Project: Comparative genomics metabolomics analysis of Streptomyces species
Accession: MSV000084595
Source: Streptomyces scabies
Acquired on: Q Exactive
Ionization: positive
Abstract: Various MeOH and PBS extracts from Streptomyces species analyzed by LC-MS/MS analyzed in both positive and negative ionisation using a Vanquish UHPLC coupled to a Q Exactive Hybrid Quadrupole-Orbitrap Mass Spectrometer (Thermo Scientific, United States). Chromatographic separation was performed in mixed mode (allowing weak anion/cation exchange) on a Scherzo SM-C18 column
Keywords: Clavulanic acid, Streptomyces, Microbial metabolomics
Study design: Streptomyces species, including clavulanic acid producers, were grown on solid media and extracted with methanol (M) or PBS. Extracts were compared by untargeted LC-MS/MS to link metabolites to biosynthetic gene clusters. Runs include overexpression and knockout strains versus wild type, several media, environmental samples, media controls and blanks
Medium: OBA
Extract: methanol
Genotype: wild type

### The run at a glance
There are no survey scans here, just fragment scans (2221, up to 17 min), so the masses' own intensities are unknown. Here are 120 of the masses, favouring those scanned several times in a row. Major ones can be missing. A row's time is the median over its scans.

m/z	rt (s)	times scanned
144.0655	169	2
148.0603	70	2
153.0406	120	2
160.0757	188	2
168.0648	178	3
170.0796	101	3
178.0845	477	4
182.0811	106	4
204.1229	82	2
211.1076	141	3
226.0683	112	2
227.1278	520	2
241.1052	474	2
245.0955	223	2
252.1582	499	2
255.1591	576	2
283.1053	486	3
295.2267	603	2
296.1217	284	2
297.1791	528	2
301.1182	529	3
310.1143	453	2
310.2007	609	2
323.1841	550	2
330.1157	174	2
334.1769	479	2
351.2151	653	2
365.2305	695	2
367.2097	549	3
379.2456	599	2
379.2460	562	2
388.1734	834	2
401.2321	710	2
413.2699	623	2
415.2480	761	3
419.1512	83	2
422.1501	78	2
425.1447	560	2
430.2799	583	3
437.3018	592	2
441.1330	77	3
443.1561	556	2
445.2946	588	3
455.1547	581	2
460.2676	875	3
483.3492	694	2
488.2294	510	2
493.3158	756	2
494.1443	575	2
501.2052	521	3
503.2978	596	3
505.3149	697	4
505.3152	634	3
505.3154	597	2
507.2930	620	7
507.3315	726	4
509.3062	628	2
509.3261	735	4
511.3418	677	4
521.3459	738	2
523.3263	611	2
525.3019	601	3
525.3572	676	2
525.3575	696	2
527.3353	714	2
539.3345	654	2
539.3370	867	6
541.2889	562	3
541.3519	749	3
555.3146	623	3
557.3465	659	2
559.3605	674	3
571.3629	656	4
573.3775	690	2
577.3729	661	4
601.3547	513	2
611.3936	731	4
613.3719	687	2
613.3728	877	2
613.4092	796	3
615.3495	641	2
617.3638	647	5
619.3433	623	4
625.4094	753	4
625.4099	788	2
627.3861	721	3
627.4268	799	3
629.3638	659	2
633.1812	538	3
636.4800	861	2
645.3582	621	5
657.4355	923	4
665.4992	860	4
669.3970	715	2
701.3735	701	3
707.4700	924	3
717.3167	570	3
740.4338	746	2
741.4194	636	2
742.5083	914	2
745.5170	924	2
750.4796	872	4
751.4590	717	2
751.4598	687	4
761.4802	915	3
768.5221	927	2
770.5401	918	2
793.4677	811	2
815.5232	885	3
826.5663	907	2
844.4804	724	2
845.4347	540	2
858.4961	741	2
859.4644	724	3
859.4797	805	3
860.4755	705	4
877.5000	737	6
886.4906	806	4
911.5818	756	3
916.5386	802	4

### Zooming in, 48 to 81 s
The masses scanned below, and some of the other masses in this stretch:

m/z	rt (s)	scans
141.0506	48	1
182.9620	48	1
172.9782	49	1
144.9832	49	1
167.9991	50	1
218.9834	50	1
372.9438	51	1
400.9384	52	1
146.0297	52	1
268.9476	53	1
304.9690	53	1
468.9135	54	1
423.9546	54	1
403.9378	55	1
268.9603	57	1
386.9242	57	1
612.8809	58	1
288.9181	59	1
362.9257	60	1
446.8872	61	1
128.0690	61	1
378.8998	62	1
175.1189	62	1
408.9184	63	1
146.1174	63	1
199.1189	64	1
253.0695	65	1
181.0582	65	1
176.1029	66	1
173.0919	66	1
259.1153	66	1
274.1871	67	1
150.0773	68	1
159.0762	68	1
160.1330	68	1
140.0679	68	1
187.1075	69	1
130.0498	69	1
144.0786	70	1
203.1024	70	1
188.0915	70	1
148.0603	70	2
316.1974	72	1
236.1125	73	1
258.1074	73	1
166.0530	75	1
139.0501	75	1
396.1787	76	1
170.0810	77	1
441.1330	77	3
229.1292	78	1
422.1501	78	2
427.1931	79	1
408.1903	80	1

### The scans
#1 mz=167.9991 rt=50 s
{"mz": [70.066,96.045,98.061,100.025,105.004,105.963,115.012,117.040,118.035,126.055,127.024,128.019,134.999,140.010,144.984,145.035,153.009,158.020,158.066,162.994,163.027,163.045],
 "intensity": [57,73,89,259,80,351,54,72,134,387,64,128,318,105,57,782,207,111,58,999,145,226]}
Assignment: No formula scored well. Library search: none.

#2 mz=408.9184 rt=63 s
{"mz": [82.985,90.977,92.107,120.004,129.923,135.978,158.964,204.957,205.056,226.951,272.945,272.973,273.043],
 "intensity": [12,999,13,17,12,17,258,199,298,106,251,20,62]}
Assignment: Reads as inorganic or metal-containing ion. Confidence 0.80.

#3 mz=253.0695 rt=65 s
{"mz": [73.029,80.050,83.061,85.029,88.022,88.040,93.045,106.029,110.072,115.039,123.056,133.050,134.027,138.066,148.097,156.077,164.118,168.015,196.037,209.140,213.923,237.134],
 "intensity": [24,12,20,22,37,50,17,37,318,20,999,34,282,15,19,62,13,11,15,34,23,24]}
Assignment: Likely formula C8H14N4O3 ([M+K]+, ion C8H14KN4O3+). This ion alone may not settle the call. Confidence 0.83.
Annotated peaks:
- 88.040 C3H6NO2+ (loss of C5H8KN3O)
- 110.072 C5H8N3+ (loss of C3H6KNO3)
- 123.056 C6H7N2O+ (loss of C2H7KN2O2)
- 156.077 C6H10N3O2+ (loss of C2H4KNO)

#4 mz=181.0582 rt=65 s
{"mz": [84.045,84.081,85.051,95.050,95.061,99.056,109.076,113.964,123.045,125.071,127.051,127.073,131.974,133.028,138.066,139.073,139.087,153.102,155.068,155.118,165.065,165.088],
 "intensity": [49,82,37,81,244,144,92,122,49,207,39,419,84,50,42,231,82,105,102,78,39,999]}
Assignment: Ion formula C6H10N2NaO3+; adduct and structure open. This ion alone may not settle the call. Much of the strong signal is not assigned to this ion.

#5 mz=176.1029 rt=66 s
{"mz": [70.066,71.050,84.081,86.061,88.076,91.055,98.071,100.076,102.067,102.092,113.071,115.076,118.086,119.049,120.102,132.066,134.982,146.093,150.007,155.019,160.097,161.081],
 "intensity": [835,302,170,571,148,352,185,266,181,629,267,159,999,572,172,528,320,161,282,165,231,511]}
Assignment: Tentatively Citrulline, NC(=O)NCCCC(N)C(=O)O or a related isomer (C6H13N3O3, [M+H]+). Confidence 0.64. Class: Carboxylic acids and derivatives. A better scan would help confirm this.
Annotated peaks:
- 70.066 C4H8N+ (loss of C2H6N2O3)
- 71.050 C4H7O+ (loss of C2H7N3O2)
- 84.081 C5H10N+ (loss of CH4N2O3)
- 86.061 C4H8NO+ (loss of C2H6N2O2)
- 88.076 C4H10NO+ (loss of C2H4N2O2)
- 98.071 C4H8N3+ (loss of C2H6O3)
- 100.076 C5H10NO+ (loss of CH4N2O2)
- 102.067 C3H8N3O+ (loss of C3H6O2)
- 102.092 C5H12NO+ (loss of CH2N2O2)
- 113.071 C5H9N2O+ (loss of CH5NO2)
- 118.086 C5H12NO2+ (loss of CH2N2O)
- 120.102 C5H14NO2+ (loss of CN2O)
- 132.066 C5H10NO3+ (loss of CH4N2)
- 146.093 C5H12N3O2+ (loss of CH2O)
Structure candidates for C6H13N3O3 [M+H]+, most likely first:
- 0.21 Citrulline, NC(=O)NCCCC(N)C(=O)O
- 0.79 none of these

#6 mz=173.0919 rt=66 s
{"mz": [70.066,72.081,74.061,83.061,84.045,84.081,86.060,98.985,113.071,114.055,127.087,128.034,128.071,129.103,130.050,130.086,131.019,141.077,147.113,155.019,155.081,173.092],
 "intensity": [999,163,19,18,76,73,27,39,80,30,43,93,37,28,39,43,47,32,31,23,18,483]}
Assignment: Likely formula C7H12N2O3 ([M+H]+, ion C7H13N2O3+). Confidence 0.74.
Annotated peaks:
- 70.066 C4H8N+ (loss of C3H5NO3)
- 72.081 C4H10N+ (loss of C3H3NO3)
- 84.045 C4H6NO+ (loss of C3H7NO2)
- 84.081 C5H10N+ (loss of C2H3NO3)
- 113.071 C5H9N2O+ (loss of C2H4O2)
- 127.087 C6H11N2O+ (loss of CH2O2)
- 128.034 C5H6NO3+ (loss of C2H7N)
- 130.086 C6H12NO2+ (loss of HNCO)
- 173.092 C7H13N2O3+ precursor

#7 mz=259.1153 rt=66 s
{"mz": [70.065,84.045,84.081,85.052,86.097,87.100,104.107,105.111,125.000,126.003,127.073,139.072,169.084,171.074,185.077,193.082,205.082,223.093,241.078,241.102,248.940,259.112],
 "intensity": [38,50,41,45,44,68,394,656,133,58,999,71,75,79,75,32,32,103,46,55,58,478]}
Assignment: Losses from the precursor: C5H8O4 to 127.073. Small ions: 104.107 C5H14NO+, 84.045 C4H6NO+. No formula scored well. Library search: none.

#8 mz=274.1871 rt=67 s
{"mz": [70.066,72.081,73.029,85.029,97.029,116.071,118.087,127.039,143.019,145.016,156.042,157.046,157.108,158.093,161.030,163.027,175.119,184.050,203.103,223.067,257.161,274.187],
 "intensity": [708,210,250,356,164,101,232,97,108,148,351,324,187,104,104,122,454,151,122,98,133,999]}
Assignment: Likely formula C11H23N5O3 ([M+H]+, ion C11H24N5O3+). Confidence 0.90. Class: Carboxylic acids and derivatives. A better scan would help confirm this.
Annotated peaks:
- 70.066 C4H8N+
- 72.081 C4H10N+
- 73.029 C3H5O2+
- 85.029 C4H5O2+ (loss of C7H19N5O)
- 97.029 C5H5O2+ (loss of C6H19N5O)
- 116.071 C5H10NO2+ (loss of C6H14N4O)
- 118.087 C5H12NO2+ (loss of C6H12N4O)
- 127.039 C6H7O3+ (loss of C5H17N5)
- 157.108 C6H13N4O+ (loss of C5H11NO2)
- 158.093 C6H12N3O2+ (loss of C5H12N2O)
- 175.119 C6H15N4O2+ (loss of C5H9NO)
- 257.161 C11H21N4O3+ (loss of NH3)
- 274.187 C11H24N5O3+ precursor
Structure candidates for C11H23N5O3 [M+H]+, most likely first:
- 0.18 Arg-Val, CC(C)C(NC(=O)C(N)CCCNC(=N)N)C(=O)O
- 0.82 none of these

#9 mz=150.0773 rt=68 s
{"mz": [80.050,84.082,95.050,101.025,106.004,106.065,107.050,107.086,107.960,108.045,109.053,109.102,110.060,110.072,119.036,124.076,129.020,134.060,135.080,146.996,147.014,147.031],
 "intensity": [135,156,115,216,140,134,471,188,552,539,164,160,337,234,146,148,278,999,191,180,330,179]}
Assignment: Best ion formula, uncertain: C6H8N5+. A better scan would help confirm this. Much of the strong signal is not assigned to this ion.

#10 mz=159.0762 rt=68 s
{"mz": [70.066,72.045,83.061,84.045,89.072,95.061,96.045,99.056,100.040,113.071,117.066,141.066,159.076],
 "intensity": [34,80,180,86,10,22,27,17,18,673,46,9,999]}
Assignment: Neutral formula C6H10N2O3 ([M+H]+); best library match 5-hydroxyectoine, SMILES CC1=NC(C(=O)O)C(O)CN1. Class: Carboxylic acids and derivatives.
Annotated peaks:
- 72.045 C3H6NO+ (loss of C3H5NO2)
- 83.061 C4H7N2+ (loss of C2H4O3)
- 84.045 C4H6NO+ (loss of C2H5NO2)
- 89.072 C3H9N2O+ (loss of C3H2O2)
- 95.061 C5H7N2+ (loss of CH2O2 + H2O)
- 96.045 C5H6NO+ (loss of CH5NO2)
- 99.056 C4H7N2O+ (loss of C2H4O2)
- 100.040 C4H6NO2+ (loss of C2H5NO)
- 113.071 C5H9N2O+ (loss of CH2O2)
- 117.066 C4H9N2O2+ (loss of C2H2O)
- 141.066 C6H9N2O2+ (loss of H2O)
- 159.076 C6H11N2O3+ precursor

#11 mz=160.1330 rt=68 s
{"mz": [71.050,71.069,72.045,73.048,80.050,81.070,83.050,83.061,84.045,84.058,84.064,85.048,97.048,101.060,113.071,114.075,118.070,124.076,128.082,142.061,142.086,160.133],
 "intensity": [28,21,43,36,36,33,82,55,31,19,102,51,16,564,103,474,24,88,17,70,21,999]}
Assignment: Best ion formula, uncertain: C8H18NO2+.

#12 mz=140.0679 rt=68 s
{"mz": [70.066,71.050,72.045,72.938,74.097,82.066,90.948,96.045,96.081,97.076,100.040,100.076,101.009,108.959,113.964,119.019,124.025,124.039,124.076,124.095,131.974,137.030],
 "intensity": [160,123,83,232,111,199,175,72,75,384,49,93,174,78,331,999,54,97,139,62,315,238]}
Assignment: Small ions: 100.076 C5H10NO+, 96.045 C5H6NO+. No formula scored well. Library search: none.

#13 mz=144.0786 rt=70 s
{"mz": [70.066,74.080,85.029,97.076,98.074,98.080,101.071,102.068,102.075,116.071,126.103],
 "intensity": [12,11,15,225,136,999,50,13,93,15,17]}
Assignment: Losses from the precursor: CH2O2 to 98.074. Small ions: 101.071 C4H9N2O+, 97.076 C5H9N2+. No formula scored well. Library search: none.

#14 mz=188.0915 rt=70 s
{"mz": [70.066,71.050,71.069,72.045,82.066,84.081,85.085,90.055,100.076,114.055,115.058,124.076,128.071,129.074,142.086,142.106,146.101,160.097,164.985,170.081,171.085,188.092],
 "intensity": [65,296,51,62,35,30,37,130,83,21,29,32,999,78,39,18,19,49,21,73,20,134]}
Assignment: Likely formula C8H13NO4 ([M+H]+, ion C8H14NO4+). Confidence 0.73.
Annotated peaks:
- 70.066 C4H8N+ (loss of C4H6O4)
- 71.050 C4H7O+ (loss of C4H7NO3)
- 72.045 C3H6NO+ (loss of C5H8O3)
- 90.055 C3H8NO2+ (loss of C5H6O2)
- 100.076 C5H10NO+ (loss of C3H4O3)
- 128.071 C6H10NO2+ (loss of C2H4O2)
- 160.097 C7H14NO3+ (loss of CO)
- 170.081 C8H12NO3+ (loss of H2O)
- 188.092 C8H14NO4+ precursor

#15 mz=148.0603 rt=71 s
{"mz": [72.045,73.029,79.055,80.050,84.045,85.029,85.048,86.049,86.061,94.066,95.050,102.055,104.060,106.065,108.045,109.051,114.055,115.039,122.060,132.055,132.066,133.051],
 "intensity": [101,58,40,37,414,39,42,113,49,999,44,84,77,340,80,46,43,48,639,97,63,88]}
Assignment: Likely formula C5H9NO4 ([M+H]+, ion C5H10NO4+). Much of the strong signal is not assigned to this ion.

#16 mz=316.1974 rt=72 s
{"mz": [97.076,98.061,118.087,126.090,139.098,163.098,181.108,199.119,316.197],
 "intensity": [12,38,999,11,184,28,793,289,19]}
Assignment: Small ions: 139.098 C6H11N4+. Formula candidates: C13H26N5O4+ 0.32. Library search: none.

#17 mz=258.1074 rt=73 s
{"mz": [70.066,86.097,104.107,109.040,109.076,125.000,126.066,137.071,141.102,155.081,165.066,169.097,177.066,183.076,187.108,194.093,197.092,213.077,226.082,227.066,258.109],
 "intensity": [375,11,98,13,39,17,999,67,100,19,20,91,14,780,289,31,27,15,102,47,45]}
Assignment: Losses from the precursor: CH4O to 226.082, C2H5NO2 to 183.076, C5H8O4 to 126.066. Small ions: 169.097 C8H13N2O2+, 141.102 C7H13N2O+, 137.071 C7H9N2O+, 126.066 C5H8N3O+, 104.107 C5H14NO+. No formula scored well. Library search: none.

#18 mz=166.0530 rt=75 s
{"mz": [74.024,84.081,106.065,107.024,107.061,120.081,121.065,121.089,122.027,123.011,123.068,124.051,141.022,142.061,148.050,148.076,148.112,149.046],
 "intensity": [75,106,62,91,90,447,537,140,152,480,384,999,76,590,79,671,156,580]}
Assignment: Best ion formula, uncertain: C5H12NO3S+.

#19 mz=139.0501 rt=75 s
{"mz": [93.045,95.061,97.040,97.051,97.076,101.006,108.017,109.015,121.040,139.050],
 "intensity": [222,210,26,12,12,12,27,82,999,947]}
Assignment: [M+H]+ of C6H6N2O2, probably Urocanic acid, O=C(O)C=Cc1cnc[nH]1. Confidence 0.81. Class: Azoles.
Annotated peaks:
- 93.045 C5H5N2+ (loss of CH2O2)
- 95.061 C5H7N2+ (loss of CO2)
- 121.040 C6H5N2O+ (loss of H2O)
- 139.050 C6H7N2O2+ precursor
Structure candidates for C6H6N2O2 [M+H]+, most likely first:
- 0.81 Urocanic acid, O=C(O)C=Cc1cnc[nH]1
- 0.19 none of these

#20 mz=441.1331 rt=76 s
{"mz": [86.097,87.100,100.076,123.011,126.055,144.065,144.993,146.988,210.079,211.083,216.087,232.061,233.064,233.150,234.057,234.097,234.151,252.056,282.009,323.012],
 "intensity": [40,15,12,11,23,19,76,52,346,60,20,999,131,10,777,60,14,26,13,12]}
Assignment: Best ion formula, uncertain: C14H30N2NaO8S2+. Confidence 0.86.
Annotated peaks:
- 86.097 C5H12N+
- 144.993 C3H6NaO3S+
- 210.079 C7H16NO4S+
- 234.097 C9H16NO6+

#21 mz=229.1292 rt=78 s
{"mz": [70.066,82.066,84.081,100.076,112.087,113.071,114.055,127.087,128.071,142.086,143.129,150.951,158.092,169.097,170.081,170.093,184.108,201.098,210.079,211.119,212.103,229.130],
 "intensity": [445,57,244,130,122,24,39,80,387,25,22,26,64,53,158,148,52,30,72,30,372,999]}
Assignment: Likely formula C9H16N4O3 ([M+H]+, ion C9H17N4O3+). Confidence 0.77.
Annotated peaks:
- 70.066 C4H8N+ (loss of C5H9N3O3)
- 82.066 C5H8N+ (loss of C4H9N3O3)
- 84.081 C5H10N+ (loss of C4H7N3O3)
- 100.076 C5H10NO+ (loss of C4H7N3O2)
- 112.087 C5H10N3+ (loss of C4H7NO3)
- 113.071 C5H9N2O+ (loss of C4H8N2O2)
- 114.055 C5H8NO2+ (loss of C4H9N3O)
- 127.087 C6H11N2O+ (loss of C3H6N2O2)
- 128.071 C6H10NO2+ (loss of C3H7N3O)
- 142.086 C7H12NO2+ (loss of C2H5N3O)
- 143.129 C6H15N4+ (loss of C3H2O3)
- 158.092 C6H12N3O2+ (loss of C3H5NO)
- 169.097 C8H13N2O2+ (loss of CH4N2O)
- 170.081 C8H12NO3+ (loss of CH5N3)
- 170.093 C7H12N3O2+ (loss of C2H5NO)
- 184.108 C8H14N3O2+ (loss of CH3NO)
- 201.098 C7H13N4O3+ (loss of C2H4)
- 211.119 C9H15N4O2+ (loss of H2O)
- 212.103 C9H14N3O3+ (loss of NH3)
- 229.130 C9H17N4O3+ precursor

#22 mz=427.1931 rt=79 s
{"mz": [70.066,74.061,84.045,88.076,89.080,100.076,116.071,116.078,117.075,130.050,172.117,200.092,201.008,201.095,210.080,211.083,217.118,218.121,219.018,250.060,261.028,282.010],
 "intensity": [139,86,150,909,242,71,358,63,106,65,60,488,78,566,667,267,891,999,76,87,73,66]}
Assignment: Small ions: 130.050 C5H8NO3+, 116.071 C5H10NO2+, 100.076 C5H10NO+, 88.076 C4H10NO+, 84.045 C4H6NO+. No formula scored well. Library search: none.

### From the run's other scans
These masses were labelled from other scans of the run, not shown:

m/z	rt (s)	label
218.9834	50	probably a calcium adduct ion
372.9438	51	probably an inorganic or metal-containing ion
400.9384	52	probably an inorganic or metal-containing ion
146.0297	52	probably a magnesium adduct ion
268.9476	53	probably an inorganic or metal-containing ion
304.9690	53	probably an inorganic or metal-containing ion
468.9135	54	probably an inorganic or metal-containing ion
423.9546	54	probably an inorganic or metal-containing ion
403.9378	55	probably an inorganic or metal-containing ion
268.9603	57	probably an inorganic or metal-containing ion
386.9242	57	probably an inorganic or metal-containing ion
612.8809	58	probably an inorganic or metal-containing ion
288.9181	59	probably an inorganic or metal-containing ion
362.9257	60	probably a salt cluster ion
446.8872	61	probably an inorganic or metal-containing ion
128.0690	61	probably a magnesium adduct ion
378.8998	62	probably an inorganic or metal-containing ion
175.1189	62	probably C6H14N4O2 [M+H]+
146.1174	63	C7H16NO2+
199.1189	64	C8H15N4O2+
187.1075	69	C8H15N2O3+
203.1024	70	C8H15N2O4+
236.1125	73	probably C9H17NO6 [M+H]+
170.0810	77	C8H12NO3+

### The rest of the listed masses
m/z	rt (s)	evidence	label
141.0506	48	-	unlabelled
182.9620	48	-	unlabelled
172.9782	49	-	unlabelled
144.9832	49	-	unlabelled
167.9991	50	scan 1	unlabelled
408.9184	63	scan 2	probably an inorganic or metal-containing ion
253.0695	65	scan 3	probably C8H14N4O3 [M+K]+
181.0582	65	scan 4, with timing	probably [M+Na]+ of the molecule that gives 159.0762 (putatively 5-hydroxyectoine)
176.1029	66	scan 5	tentatively Citrulline or an isomer, C6H13N3O3 [M+H]+
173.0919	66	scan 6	probably C7H12N2O3 [M+H]+
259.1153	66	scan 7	unlabelled
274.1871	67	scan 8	probably C11H23N5O3 [M+H]+
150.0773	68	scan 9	tentatively C6H8N5+ (the spectrum may be mixed)
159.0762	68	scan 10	putatively 5-hydroxyectoine, C6H10N2O3 [M+H]+
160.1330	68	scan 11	tentatively C8H18NO2+
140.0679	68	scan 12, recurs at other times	unlabelled (perhaps background, or a peak's tail)
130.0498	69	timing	probably [M+H-H2O]+ of the molecule that gives 148.0603 (C5H9NO4)
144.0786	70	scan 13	unlabelled
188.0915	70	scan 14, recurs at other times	probably C8H13NO4 [M+H]+ (perhaps background, or a peak's tail)
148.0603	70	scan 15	probably C5H9NO4 [M+H]+ (the spectrum may be mixed)
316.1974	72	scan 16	unlabelled
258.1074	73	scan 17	unlabelled
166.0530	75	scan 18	tentatively C5H12NO3S+
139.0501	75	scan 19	likely Urocanic acid, C6H6N2O2 [M+H]+
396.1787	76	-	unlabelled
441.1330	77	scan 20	tentatively C14H30N2NaO8S2+
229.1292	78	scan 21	probably C9H16N4O3 [M+H]+
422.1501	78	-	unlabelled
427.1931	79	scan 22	unlabelled
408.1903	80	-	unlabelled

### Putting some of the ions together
- At 68 s, 2 masses probably come from one molecule, putatively 5-hydroxyectoine (C6H10N2O3): 159.0762 [M+H]+ and 181.0582 [M+Na]+.
- At 70 s, 2 masses probably come from one molecule, C5H9NO4: 148.0603 [M+H]+ and 130.0498 [M+H-H2O]+.